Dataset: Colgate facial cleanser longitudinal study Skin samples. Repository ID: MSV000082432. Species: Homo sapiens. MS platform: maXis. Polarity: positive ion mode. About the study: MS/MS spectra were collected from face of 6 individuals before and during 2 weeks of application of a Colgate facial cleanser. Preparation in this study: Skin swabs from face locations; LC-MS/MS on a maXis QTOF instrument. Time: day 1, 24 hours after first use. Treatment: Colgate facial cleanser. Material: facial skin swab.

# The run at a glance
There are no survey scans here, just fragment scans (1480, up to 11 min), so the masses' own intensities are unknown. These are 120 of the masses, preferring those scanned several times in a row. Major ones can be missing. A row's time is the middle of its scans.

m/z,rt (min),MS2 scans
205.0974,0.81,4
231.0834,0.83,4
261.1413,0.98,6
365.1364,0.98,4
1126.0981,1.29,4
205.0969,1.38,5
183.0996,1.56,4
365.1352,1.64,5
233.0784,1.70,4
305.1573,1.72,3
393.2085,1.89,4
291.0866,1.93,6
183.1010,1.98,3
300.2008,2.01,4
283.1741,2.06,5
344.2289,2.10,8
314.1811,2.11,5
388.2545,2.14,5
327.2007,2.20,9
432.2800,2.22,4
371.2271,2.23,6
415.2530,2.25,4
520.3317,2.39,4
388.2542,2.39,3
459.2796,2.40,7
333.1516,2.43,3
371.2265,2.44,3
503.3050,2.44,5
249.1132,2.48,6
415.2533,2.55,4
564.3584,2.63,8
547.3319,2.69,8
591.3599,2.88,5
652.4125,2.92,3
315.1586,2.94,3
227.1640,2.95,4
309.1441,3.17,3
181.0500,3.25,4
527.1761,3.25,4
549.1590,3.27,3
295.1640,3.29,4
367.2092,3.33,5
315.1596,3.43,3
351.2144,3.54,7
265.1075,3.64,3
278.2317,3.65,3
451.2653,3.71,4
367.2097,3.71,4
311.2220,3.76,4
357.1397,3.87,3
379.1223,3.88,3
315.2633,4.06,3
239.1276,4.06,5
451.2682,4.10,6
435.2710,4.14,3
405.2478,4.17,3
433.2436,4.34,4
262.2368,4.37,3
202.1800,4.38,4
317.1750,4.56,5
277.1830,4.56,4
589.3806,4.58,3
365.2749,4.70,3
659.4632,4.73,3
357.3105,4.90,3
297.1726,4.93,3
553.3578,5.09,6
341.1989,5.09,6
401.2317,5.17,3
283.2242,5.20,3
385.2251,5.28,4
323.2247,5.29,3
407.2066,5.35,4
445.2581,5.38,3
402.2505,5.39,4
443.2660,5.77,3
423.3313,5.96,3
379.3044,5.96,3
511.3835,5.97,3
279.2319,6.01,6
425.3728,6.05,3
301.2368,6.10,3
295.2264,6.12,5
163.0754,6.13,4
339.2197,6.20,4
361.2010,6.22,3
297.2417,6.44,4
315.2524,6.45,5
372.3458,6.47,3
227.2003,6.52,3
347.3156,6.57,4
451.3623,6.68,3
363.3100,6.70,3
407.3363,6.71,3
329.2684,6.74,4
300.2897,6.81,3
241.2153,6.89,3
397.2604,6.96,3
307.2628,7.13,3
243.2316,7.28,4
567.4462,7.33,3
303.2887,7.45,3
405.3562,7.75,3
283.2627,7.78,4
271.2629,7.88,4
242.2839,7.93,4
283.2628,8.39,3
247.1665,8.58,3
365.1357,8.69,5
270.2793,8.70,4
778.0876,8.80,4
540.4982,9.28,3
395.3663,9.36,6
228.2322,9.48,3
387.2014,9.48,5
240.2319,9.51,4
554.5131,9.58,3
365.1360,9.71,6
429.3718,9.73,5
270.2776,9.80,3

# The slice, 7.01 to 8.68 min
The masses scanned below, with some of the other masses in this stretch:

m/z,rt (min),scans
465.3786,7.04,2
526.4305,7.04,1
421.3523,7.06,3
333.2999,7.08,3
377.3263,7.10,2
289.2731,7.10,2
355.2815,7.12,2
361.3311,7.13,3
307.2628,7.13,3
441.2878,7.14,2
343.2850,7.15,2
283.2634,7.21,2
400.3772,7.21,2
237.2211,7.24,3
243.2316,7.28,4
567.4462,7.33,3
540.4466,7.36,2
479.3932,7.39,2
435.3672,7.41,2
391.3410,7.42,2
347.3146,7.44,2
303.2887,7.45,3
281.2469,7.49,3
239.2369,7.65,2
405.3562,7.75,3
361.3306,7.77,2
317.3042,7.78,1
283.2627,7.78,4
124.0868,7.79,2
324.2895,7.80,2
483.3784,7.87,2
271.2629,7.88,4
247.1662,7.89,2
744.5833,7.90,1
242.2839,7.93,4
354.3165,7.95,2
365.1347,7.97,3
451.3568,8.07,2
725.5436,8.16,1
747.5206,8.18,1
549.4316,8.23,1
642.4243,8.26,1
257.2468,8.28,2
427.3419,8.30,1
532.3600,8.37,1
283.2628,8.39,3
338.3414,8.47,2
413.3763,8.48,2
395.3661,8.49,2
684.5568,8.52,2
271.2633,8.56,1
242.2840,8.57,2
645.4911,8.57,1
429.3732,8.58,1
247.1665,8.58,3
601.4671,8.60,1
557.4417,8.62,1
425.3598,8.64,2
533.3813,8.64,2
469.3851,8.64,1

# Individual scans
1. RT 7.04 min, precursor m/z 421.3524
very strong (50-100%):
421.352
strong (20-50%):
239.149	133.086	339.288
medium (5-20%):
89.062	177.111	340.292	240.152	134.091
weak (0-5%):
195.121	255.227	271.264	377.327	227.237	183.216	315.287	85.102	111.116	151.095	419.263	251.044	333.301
Ion C23H49O6+, likely [M+H]+ of C23H48O6; structure open. Confidence 0.92. Class: Organooxygen compounds.
Peak assignments: 85.102: C6H13+ | 111.116: C8H15+ | 151.095: C6H15O4+ | 195.121: C8H19O5+ | 227.237: C15H31O+ | 239.149: C10H23O6+ | 271.264: C17H35O2+ | 315.287: C19H39O3+ | 339.288: C21H39O3+ | 377.327: C21H45O5+ (C2H4O lost) | 421.352: C23H49O6+ precursor
Possible structures for C23H48O6 [M+H]+ (probability): 2-[2-[2-[2-(2-tridecoxyethoxy)ethoxy]ethoxy]ethoxy]ethanol, CCCCCCCCCCCCCOCCOCCOCCOCCOCCO 46% | CC(C)CC(C)CC(C)CC(C)COCCOCCOCCOCCOCCO 4% | CC(C)CC(C)CCCC(C)CCOCCOCCOCCOCCOCCO 3% | not listed 47%

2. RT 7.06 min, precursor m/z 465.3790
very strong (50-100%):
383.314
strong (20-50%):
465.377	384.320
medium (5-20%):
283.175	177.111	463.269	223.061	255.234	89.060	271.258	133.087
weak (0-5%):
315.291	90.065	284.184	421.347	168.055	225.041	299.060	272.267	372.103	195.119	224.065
Ion C25H53O7+, likely [M+H]+ of C25H52O7; structure open. Confidence 0.94. Class: Organooxygen compounds.
Peak assignments: 283.175: C12H27O7+ | 315.291: C19H39O3+ | 383.314: C23H43O4+ | 465.377: C25H53O7+ precursor
Possible structures for C25H52O7 [M+H]+ (probability): CCCCCCCCCCCCCOCCOCCOCCOCCOCCOCCO 28% | CC(C)CCCCCCCCCCOCCOCCOCCOCCOCCOCCO 12% | not listed 60%

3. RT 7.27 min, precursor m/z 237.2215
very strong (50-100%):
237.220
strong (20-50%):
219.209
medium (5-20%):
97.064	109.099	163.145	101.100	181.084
Composition C16H29O+; not identified further. Confidence 0.95.
Peak assignments: 97.064: C6H9O+ | 219.209: C16H27+ (H2O lost) | 237.220: C16H29O+ precursor
Possible structures for C16H28O [M+H]+ (probability): 3,4-dimethylidene-2-pentyl-7-propan-2-yloxepane, C=C1CCC(C(C)C)OC(CCCCC)C1=C 17% | CC1CC(O)C2CCC3C(C)CCCC3C2C1 4% | C=C1C(C)CCC(C)(C)C2CC(C)(O)CCC12 4% | Antrodin D, CC1CC2C(O)C3CC(C)(C)CC3C2(C)C1C 3% | not listed 72%

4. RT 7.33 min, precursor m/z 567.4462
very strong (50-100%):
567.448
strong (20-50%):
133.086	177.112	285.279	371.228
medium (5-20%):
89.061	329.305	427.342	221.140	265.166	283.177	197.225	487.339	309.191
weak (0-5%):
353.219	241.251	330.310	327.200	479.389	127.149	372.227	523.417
Ion C30H63O9+, likely [M+H]+ of C30H62O9; structure open. Confidence 0.94. Class: Organooxygen compounds.
Peak assignments: 89.061: C4H9O2+ | 127.149: C9H19+ | 133.086: C6H13O3+ | 177.112: C8H17O4+ | 197.225: C14H29+ | 241.251: C16H33O+ | 265.166: C12H25O6+ | 283.177: C12H27O7+ | 285.279: C18H37O2+ | 309.191: C14H29O7+ | 327.200: C14H31O8+ | 329.305: C20H41O3+ | 353.219: C16H33O8+ | 371.228: C16H35O9+ | 523.417: C28H59O8+ (C2H4O lost) | 567.448: C30H63O9+ precursor
Possible structures for C30H62O9 [M+H]+ (probability): CCCCCCCCCCCCCCOCCOCCOCCOCCOCCOCCOCCOCCO 49% | not listed 51%

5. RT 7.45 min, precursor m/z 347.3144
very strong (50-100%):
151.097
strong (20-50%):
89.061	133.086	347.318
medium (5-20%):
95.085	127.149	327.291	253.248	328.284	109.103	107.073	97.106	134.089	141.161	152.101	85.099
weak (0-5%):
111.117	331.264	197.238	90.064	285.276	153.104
Ion C20H43O4+, likely [M+H]+ of C20H42O4; structure open. Confidence 0.95. Class: Organooxygen compounds.
Peak assignments: 95.085: C7H11+ | 111.117: C8H15+ | 127.149: C9H19+ | 151.097: C6H15O4+ | 347.318: C20H43O4+ precursor
Possible structures for C20H42O4 [M+H]+ (probability): 2-[2-(2-tetradecoxyethoxy)ethoxy]ethanol, CCCCCCCCCCCCCCOCCOCCOCCO 60% | not listed 40%

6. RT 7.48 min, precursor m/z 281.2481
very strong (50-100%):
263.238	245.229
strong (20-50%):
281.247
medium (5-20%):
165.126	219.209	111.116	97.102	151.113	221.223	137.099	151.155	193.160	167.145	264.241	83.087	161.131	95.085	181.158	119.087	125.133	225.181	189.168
Composition C18H33O2+; not identified further. Confidence 0.97.
Peak assignments: 83.087: C6H11+ | 95.085: C7H11+ | 97.102: C7H13+ | 111.116: C8H15+ | 125.133: C9H17+ | 165.126: C11H17O+ | 181.158: C12H21O+ | 219.209: C16H27+ (C2H6O2 lost) | 263.238: C18H31O+ (H2O lost) | 281.247: C18H33O2+ precursor

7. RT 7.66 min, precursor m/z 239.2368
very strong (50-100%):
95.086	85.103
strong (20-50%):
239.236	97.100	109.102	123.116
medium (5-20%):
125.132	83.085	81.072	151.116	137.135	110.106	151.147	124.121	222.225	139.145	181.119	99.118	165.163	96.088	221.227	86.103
Composition C16H31O+; not identified further. Confidence 1.00. Class: Fatty Acyls.
Peak assignments: 83.085: C6H11+ | 95.086: C7H11+ | 97.100: C7H13+ | 99.118: C7H15+ | 109.102: C8H13+ | 123.116: C9H15+ | 125.132: C9H17+ | 151.147: C11H19+ (C5H12O lost) | 165.163: C12H21+ (C4H10O lost) | 221.227: C16H29+ (H2O lost) | 239.236: C16H31O+ precursor

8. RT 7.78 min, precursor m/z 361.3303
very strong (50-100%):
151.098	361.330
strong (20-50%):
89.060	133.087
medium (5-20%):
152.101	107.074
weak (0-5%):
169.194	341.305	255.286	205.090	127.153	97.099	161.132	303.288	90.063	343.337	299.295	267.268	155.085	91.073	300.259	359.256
Composition C21H45O4+; not identified further. Confidence 1.00. Class: Organooxygen compounds.
Peak assignments: 151.098: C6H15O4+ | 169.194: C12H25+ | 361.330: C21H45O4+ precursor

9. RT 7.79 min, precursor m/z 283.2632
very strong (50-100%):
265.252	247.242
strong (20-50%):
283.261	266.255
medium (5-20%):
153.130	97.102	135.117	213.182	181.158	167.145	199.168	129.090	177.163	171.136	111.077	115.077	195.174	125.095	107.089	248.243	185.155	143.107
Composition C18H35O2+; not identified further. Confidence 1.00.
Peak assignments: 97.102: C7H13+ | 125.095: C8H13O+ | 129.090: C7H13O2+ | 135.117: C10H15+ | 143.107: C8H15O2+ | 181.158: C12H21O+ | 195.174: C13H23O+ (C5H12O lost) | 199.168: C12H23O2+ (C6H12 lost) | 247.242: C18H31+ (2 H2O lost) | 265.252: C18H33O+ (H2O lost) | 283.261: C18H35O2+ precursor

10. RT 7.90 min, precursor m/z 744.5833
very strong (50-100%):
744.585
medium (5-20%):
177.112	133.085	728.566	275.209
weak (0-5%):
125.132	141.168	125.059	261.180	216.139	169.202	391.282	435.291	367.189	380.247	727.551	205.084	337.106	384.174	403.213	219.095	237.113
Ion formula probably C38H82NO12+. Confidence 0.58.
Peak assignments: 125.059: C7H9O2+ | 125.132: C9H17+ | 133.085: C6H13O3+ | 177.112: C8H17O4+ | 205.084: C12H13O3+ | 216.139: C14H18NO+ | 237.113: C13H17O4+ | 391.282: C24H39O4+ | 727.551: C38H79O12+ (NH3 lost) | 744.585: C38H82NO12+ precursor

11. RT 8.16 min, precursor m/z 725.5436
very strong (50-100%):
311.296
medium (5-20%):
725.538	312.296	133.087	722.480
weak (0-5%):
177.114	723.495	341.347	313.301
[M+H]+ of C38H76O12; a weak lead is CCCCCCCCCCCCCCCCCC(=O)OCCOCCOCCOCCOCCOCCOCCOCCOCCOCCO or something close to it. Confidence 0.56.
Peak assignments: 311.296: C20H39O2+ | 725.538: C38H77O12+ precursor

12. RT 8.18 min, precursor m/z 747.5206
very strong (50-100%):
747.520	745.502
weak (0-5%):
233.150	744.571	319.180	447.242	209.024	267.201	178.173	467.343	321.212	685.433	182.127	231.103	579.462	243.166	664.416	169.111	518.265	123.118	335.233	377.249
Appears at about the same time as scan 11, and together they fit one molecule, C38H76O12, as [M+H]+ there and [M+Na]+ here. That would make the ion C38H76NaO12+.

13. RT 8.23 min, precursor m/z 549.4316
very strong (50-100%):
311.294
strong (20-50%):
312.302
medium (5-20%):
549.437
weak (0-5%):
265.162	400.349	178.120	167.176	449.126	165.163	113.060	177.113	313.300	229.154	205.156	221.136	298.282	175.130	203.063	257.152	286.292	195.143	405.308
Ion C30H61O8+, likely [M+H]+ of C30H60O8; structure open. A better scan would help confirm this. Confidence 0.74.
Peak assignments: 311.294: C20H39O2+ | 549.437: C30H61O8+ precursor
Possible structures for C30H60O8 [M+H]+ (probability): CCCCCCCCCCCCCCCCCC(=O)OCCOCCOCCOCCOCCOCCO 23% | not listed 77%

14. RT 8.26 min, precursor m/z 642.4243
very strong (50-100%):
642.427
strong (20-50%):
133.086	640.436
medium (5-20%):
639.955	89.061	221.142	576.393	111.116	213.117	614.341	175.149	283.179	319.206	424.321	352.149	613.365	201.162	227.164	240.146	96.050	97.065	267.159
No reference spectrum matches. Formula: undetermined. Fragments with one fitting formula: 111.116 C8H15+.

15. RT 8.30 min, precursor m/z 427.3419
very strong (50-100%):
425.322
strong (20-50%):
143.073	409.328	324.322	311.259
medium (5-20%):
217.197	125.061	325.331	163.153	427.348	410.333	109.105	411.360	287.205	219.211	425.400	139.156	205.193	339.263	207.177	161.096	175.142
Ion formula probably C25H47O5+.

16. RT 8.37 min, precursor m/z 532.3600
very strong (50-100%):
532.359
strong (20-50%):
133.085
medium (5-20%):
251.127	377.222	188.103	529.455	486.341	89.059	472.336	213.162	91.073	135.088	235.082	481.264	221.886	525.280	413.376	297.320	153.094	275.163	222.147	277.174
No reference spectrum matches. Formula: undetermined. Losses from the precursor: C2H4O2 to 472.336. Fragments with one fitting formula: 89.059 C4H9O2+.

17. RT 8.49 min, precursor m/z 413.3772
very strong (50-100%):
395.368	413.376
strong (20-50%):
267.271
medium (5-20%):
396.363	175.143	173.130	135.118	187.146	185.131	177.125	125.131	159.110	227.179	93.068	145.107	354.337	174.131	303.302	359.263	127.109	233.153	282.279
Composition C29H49O+; not identified further. Confidence 0.98. Class: Steroids and steroid derivatives.
Peak assignments: 185.131: C14H17+ | 227.179: C17H23+ | 303.302: C22H39+ | 395.368: C29H47+ (H2O lost) | 413.376: C29H49O+ precursor
Possible structures for C29H48O [M+H]+ (probability): 24-Methylenelophenol, C=C(CCC(C)C1CCC2C3=CCC4C(C)C(O)CCC4(C)C3CCC21C)C(C)C 14% | 4,4-dimethyl-8,14-cholestadien-3beta-ol, CC(C)CCCC(C)C1CC=C2C3=C(CCC21C)C1(C)CCC(O)C(C)(C)C1CC3 4% | not listed 82%

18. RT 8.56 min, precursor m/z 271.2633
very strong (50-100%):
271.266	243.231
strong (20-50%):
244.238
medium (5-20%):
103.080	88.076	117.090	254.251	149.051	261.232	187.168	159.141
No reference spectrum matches. Formula: undetermined. Losses from the precursor: C2H4 to 243.231.

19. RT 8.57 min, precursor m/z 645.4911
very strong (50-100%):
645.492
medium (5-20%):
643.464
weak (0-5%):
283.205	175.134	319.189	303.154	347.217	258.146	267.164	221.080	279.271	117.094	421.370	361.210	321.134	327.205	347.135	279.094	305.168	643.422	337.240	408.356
Ion formula probably C34H70NaO9+. This ion alone may not settle the call.

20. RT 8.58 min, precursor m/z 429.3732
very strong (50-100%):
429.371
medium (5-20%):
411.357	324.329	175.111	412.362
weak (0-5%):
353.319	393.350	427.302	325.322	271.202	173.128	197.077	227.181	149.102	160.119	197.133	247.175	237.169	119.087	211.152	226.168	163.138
Ion formula probably C29H49O2+.

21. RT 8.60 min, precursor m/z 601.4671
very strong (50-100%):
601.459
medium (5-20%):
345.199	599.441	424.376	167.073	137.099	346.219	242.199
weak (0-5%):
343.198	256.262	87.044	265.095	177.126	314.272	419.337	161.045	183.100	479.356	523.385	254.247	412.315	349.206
Ion formula probably C32H66NaO8+. This ion alone may not settle the call.

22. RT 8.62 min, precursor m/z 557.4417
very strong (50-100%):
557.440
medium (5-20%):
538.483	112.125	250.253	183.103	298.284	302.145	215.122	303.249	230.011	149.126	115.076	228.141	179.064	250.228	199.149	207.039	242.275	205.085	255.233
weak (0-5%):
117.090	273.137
Ion formula probably C30H62NaO7+. This ion alone may not settle the call.

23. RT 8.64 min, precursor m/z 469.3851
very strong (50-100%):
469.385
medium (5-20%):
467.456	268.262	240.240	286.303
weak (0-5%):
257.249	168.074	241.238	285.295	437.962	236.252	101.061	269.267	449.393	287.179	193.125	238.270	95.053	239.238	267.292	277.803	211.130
Ion formula probably C26H54NaO5+. This ion alone may not settle the call.

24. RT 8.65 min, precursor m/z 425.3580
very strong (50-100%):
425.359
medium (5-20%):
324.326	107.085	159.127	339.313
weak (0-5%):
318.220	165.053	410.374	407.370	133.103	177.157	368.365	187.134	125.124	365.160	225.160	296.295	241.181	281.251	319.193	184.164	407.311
Ion formula probably C26H49O4+. A better scan would help confirm this.

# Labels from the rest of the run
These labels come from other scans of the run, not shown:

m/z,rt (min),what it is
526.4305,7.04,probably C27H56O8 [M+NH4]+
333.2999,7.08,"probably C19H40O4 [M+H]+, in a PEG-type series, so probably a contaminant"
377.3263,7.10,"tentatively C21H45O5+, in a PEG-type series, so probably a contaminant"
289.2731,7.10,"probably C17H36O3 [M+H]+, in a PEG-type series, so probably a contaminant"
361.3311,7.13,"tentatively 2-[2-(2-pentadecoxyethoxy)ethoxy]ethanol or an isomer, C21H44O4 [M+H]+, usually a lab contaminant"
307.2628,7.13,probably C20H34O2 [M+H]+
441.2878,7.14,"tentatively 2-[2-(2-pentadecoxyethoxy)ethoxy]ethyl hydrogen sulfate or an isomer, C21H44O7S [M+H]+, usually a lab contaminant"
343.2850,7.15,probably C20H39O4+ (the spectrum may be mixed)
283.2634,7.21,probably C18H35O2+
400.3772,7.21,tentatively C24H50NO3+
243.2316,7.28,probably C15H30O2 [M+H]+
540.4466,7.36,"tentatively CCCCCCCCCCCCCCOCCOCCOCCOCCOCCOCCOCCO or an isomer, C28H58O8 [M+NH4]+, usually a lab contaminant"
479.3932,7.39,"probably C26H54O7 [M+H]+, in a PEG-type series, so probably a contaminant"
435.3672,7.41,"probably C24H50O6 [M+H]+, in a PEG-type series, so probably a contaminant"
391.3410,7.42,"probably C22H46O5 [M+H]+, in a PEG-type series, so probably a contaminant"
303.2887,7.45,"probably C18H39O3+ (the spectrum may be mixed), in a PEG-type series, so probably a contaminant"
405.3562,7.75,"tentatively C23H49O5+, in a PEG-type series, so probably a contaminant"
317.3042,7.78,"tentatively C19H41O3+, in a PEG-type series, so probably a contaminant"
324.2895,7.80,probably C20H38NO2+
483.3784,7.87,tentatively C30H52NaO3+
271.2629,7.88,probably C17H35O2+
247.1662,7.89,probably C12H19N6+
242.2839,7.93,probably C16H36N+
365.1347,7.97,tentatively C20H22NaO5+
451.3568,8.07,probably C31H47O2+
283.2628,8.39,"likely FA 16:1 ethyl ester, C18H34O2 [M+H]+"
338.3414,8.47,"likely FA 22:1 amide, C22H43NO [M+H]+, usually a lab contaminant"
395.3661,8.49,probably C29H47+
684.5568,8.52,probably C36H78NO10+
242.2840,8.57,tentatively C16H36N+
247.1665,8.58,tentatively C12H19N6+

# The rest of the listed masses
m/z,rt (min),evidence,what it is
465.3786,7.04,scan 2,"probably C25H52O7 [M+H]+, in a PEG-type series, so probably a contaminant"
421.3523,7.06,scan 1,"probably C23H48O6 [M+H]+, in a PEG-type series, so probably a contaminant"
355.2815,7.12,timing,"probably [M+Na]+ of the molecule that gives 333.2999 (C19H40O4), in a PEG-type series, so probably a contaminant"
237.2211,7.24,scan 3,C16H29O+
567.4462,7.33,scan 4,"probably C30H62O9 [M+H]+, in a PEG-type series, so probably a contaminant"
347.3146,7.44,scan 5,"probably C20H42O4 [M+H]+, in a PEG-type series, so probably a contaminant"
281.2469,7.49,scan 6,C18H33O2+
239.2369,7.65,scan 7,C16H31O+
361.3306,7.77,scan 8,"C21H45O4+, in a PEG-type series, so probably a contaminant"
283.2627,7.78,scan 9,C18H35O2+
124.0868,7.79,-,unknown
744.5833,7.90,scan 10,tentatively C38H82NO12+
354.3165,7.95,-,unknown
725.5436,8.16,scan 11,"tentatively CCCCCCCCCCCCCCCCCC(=O)OCCOCCOCCOCCOCCOCCOCCOCCOCCOCCO or an isomer, C38H76O12 [M+H]+, usually a lab contaminant"
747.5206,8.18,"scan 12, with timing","probably [M+Na]+ of the molecule that gives 725.5436 (C38H76O12), usually a lab contaminant"
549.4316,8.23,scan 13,probably C30H60O8 [M+H]+
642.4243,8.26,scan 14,unknown
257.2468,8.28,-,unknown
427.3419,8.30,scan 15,tentatively C25H47O5+
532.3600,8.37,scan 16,unknown
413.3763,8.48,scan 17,C29H49O+
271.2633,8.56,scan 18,unknown
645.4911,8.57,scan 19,tentatively C34H70NaO9+
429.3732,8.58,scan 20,tentatively C29H49O2+
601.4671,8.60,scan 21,tentatively C32H66NaO8+
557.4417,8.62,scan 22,tentatively C30H62NaO7+
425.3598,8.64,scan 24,tentatively C26H49O4+
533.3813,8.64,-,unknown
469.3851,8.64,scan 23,tentatively C26H54NaO5+

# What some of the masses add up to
- At 7.08 min, 2 masses probably come from one molecule, C19H40O4, in a PEG-type series, so probably a contaminant: 333.2999 [M+H]+ and 355.2815 [M+Na]+.
- At 8.16 min, 2 masses probably come from one molecule, tentatively CCCCCCCCCCCCCCCCCC(=O)OCCOCCOCCOCCOCCOCCOCCOCCOCCOCCO or an isomer (C38H76O12), usually a lab contaminant: 725.5436 [M+H]+ and 747.5206 [M+Na]+.